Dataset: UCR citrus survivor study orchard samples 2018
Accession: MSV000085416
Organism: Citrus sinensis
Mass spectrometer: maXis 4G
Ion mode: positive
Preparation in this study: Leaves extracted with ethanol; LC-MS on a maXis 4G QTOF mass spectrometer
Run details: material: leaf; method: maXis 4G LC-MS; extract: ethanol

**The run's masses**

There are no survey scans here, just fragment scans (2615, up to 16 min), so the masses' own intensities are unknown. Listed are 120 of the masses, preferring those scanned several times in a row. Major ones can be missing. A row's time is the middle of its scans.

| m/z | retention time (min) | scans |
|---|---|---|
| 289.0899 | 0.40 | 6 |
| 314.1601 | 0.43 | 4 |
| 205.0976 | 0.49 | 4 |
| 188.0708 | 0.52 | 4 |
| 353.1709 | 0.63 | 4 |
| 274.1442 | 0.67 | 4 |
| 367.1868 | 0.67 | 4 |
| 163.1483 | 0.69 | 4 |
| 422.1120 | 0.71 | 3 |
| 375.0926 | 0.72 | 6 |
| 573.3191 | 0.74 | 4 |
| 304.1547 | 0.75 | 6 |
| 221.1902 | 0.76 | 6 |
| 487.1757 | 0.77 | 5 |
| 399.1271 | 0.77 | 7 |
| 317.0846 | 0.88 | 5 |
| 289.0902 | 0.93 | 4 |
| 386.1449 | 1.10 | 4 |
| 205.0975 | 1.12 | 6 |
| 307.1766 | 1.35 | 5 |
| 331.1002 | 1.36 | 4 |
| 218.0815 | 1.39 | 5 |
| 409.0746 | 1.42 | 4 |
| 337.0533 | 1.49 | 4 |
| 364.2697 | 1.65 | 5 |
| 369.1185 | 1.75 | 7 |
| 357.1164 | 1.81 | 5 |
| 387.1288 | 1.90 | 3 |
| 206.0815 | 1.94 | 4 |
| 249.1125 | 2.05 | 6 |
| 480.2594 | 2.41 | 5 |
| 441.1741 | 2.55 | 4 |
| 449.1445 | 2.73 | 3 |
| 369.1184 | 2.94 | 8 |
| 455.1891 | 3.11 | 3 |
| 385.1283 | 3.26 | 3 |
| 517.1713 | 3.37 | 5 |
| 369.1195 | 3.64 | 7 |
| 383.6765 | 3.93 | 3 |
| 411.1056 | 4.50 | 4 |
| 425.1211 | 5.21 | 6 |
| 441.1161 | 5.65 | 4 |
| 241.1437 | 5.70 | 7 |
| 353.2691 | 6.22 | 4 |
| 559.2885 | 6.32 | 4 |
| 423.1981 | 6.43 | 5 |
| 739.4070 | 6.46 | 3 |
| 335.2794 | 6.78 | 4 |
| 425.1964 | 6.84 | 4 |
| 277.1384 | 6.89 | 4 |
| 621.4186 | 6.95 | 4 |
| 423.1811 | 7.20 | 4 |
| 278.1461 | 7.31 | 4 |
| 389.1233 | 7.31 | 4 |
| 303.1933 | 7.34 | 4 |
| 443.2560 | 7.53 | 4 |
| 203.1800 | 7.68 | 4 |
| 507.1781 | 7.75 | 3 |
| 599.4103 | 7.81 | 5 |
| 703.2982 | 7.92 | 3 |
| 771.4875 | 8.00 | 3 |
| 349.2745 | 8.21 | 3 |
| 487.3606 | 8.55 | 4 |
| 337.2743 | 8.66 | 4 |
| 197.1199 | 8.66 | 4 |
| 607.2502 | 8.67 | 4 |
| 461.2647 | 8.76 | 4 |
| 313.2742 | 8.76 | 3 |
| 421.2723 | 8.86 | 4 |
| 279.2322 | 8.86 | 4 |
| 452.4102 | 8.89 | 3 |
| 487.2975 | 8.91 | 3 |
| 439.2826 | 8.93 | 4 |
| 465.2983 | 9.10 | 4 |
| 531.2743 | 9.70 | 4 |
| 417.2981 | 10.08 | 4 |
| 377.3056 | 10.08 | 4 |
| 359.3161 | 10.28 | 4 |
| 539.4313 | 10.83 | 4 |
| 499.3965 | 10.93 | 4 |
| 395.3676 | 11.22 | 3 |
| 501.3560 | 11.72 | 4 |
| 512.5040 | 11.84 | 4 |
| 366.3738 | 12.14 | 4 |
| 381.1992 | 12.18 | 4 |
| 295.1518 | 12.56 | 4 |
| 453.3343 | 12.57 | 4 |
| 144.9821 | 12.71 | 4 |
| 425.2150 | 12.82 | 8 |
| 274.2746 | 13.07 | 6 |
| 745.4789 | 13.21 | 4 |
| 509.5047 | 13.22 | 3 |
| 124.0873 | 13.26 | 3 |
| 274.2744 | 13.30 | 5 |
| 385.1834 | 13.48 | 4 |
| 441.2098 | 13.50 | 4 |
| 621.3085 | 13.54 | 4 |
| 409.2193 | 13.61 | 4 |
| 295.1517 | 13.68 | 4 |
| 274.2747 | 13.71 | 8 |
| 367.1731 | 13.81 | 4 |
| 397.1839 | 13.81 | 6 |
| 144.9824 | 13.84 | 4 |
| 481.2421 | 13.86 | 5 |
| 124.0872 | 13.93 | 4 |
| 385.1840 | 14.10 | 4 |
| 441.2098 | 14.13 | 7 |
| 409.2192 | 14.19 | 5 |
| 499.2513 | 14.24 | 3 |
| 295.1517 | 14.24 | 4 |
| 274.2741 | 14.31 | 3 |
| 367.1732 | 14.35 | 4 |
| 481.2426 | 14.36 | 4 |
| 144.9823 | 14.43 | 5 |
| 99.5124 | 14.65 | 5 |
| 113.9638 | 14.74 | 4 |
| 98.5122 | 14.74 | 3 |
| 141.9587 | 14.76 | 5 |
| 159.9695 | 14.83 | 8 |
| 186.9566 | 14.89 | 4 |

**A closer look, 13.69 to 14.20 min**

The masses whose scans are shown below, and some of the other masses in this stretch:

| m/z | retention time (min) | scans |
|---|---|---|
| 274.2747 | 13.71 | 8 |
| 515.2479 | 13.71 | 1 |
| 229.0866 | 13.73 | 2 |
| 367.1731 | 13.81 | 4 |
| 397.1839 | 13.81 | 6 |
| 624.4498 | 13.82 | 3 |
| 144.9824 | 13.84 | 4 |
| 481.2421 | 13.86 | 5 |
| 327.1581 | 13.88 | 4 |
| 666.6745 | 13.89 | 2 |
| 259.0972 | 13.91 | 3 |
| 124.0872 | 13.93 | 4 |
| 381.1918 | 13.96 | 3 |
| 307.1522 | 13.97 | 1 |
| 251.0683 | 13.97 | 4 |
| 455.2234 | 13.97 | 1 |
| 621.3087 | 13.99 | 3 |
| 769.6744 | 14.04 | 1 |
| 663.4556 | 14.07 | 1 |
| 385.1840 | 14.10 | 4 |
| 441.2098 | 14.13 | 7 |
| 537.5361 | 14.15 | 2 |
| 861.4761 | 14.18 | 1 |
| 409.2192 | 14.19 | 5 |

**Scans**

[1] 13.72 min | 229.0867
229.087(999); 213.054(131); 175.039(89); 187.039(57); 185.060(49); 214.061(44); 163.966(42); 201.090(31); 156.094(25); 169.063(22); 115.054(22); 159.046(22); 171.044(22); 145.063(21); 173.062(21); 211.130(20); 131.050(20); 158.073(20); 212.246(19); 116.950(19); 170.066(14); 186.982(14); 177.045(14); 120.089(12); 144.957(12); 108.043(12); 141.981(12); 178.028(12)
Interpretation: The ion is C14H13O3+.
Fragment ions: 229.087: precursor; 213.054: C13H9O3+ loss of CH4; 201.090: C13H13O2+ loss of CO; 187.039: C11H7O3+ loss of C3H6; 185.060: C12H9O2+ loss of C2H4O; 175.039: C10H7O3+ loss of C4H6; 171.044: C11H7O2+ loss of C3H6O; 158.073: C11H10O+•; 156.094: C12H12+•; 131.050: C9H7O+ loss of C5H6O2; 115.054: C9H7+
Candidates, with the chance of each: Seselin, CC1(C)C=Cc2c(ccc3ccc(=O)oc23)O1 as [M+H]+: 24%; Marmesin, CC(C)(O)C1Cc2cc3ccc(=O)oc3cc2O1 as [M+H-H2O]+: 10%; angenomalin, C=C(C)C1Cc2c(ccc3ccc(=O)oc23)O1 as [M+H]+: 6%; 2-prop-1-en-2-yl-2,3-dihydrofuro[2,3-g]chromen-6-one, C=C(C)C1Cc2cc3oc(=O)ccc3cc2O1 as [M+H]+: 6%; not listed: 54%

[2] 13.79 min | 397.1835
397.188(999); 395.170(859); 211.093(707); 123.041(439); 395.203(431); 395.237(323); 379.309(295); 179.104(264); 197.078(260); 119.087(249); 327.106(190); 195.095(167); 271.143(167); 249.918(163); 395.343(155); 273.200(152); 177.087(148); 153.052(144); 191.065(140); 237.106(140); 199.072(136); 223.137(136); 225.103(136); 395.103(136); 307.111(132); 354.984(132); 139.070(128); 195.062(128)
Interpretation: No formula scored well. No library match.

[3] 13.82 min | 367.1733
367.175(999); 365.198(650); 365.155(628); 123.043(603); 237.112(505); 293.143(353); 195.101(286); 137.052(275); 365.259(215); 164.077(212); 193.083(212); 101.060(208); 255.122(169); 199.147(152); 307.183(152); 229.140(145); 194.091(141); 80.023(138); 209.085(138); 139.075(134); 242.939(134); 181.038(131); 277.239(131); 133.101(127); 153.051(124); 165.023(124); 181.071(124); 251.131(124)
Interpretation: Fragments with one fitting formula: 133.101 C10H13+, 101.060 C5H9O2+. No formula scored well. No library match.

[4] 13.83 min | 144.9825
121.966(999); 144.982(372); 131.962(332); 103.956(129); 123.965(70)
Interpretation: Likely inorganic or metal-containing ion.

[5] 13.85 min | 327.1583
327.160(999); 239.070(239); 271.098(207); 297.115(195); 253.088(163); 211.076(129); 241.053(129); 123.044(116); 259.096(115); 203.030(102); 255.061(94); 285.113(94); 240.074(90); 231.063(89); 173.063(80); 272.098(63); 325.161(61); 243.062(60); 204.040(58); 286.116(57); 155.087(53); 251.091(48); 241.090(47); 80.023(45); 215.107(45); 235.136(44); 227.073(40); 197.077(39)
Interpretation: The ion is C20H23O4+. This scan alone may not settle the call.

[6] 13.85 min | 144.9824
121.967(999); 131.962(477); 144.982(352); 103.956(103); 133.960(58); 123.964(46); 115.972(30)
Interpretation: Likely inorganic or metal-containing ion.

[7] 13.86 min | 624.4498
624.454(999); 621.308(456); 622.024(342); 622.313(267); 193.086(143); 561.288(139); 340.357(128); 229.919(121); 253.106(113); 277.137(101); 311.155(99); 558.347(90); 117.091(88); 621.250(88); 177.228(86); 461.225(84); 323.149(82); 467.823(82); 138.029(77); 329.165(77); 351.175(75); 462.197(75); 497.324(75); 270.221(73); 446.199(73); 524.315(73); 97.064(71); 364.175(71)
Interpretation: Fragments with one fitting formula: 138.029 C5H4N3O2+, 117.091 C6H13O2+. No formula scored well. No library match.

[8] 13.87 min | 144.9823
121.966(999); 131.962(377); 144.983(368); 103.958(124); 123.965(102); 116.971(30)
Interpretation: Likely inorganic or metal-containing ion.

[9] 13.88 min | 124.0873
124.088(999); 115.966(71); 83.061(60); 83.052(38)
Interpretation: Ion formula probably C6H10N3+. This scan alone may not settle the call.

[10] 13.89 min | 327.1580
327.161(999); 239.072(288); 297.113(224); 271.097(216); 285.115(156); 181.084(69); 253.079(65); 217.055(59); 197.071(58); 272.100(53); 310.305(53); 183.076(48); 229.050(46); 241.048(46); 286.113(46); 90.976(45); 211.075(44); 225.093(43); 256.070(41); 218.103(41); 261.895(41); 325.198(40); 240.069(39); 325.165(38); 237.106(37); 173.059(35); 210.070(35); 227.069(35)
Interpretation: The ion is C20H23O4+. This scan alone may not settle the call.

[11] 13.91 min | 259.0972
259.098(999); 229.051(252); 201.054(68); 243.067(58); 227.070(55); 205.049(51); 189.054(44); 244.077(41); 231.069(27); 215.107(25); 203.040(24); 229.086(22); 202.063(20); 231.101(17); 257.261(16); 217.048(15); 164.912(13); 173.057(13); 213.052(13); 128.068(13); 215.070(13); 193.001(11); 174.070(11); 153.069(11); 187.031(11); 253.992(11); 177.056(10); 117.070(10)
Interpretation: The ion is C15H15O4+. This scan alone may not settle the call.

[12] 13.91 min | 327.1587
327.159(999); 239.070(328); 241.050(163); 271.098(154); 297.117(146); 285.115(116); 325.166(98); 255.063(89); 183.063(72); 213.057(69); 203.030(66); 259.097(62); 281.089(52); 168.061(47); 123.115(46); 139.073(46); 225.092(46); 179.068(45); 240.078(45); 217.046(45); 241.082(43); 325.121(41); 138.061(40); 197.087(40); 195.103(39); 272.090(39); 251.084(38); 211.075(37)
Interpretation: The ion is C20H23O4+. This scan alone may not settle the call.

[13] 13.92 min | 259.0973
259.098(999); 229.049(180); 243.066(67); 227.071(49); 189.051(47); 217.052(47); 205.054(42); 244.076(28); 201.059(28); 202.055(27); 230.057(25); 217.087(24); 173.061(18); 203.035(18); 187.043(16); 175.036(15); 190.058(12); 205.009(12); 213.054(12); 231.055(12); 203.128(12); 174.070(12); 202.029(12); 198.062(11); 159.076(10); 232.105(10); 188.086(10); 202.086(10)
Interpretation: The ion is C15H15O4+. This scan alone may not settle the call.

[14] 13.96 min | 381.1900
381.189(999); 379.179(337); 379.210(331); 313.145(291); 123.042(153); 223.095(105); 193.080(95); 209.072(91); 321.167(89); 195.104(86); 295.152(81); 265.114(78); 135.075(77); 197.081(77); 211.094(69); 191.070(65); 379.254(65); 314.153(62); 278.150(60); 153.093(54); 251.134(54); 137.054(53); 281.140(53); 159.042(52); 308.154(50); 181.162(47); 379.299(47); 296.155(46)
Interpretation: Ion formula probably C20H29O7+. This scan alone may not settle the call.

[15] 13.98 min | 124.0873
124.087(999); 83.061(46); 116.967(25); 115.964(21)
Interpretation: The ion is C6H10N3+. This scan alone may not settle the call.
Fragment ions: 124.087: precursor; 83.061: C4H7N2+ loss of C2H3N

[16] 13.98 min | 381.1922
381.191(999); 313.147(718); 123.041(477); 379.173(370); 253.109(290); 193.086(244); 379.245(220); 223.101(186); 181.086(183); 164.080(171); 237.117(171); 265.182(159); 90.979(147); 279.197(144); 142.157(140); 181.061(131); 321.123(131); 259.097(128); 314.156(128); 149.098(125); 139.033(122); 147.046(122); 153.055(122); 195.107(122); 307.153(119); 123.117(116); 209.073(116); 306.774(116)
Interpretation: Ion formula probably C20H29O7+. This scan alone may not settle the call. Some main peaks are unassigned, so the spectrum may be mixed.

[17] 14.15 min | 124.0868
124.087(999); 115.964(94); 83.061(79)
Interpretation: The ion is C6H10N3+. This scan alone may not settle the call.

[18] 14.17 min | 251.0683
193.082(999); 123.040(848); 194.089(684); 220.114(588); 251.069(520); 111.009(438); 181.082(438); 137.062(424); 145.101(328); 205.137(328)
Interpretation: Ion formula probably C14H12NaO3+. This ion alone may not settle the call.

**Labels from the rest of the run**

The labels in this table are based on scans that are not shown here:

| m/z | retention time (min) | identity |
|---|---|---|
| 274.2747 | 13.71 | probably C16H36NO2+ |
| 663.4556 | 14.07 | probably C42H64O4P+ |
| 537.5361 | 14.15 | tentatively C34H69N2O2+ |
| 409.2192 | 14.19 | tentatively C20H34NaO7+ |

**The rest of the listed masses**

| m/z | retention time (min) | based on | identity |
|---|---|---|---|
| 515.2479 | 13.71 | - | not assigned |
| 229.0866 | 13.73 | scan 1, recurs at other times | C14H13O3+ (perhaps background, or a peak's tail) |
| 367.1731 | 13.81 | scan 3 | not assigned |
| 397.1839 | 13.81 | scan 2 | not assigned |
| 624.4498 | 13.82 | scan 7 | not assigned |
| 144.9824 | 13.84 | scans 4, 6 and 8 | probably an inorganic or metal-containing ion |
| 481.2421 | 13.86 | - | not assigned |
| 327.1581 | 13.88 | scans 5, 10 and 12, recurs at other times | probably C20H23O4+ (perhaps background, or a peak's tail) |
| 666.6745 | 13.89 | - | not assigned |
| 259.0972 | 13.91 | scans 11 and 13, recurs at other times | probably C15H15O4+ (perhaps background, or a peak's tail) |
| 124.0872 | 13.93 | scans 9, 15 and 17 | tentatively C6H10N3+ |
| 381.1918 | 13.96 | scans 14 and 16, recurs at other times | tentatively C20H29O7+ (perhaps background, or a peak's tail) |
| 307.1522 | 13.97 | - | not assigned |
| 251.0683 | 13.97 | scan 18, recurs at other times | tentatively C14H12NaO3+ (perhaps background, or a peak's tail) |
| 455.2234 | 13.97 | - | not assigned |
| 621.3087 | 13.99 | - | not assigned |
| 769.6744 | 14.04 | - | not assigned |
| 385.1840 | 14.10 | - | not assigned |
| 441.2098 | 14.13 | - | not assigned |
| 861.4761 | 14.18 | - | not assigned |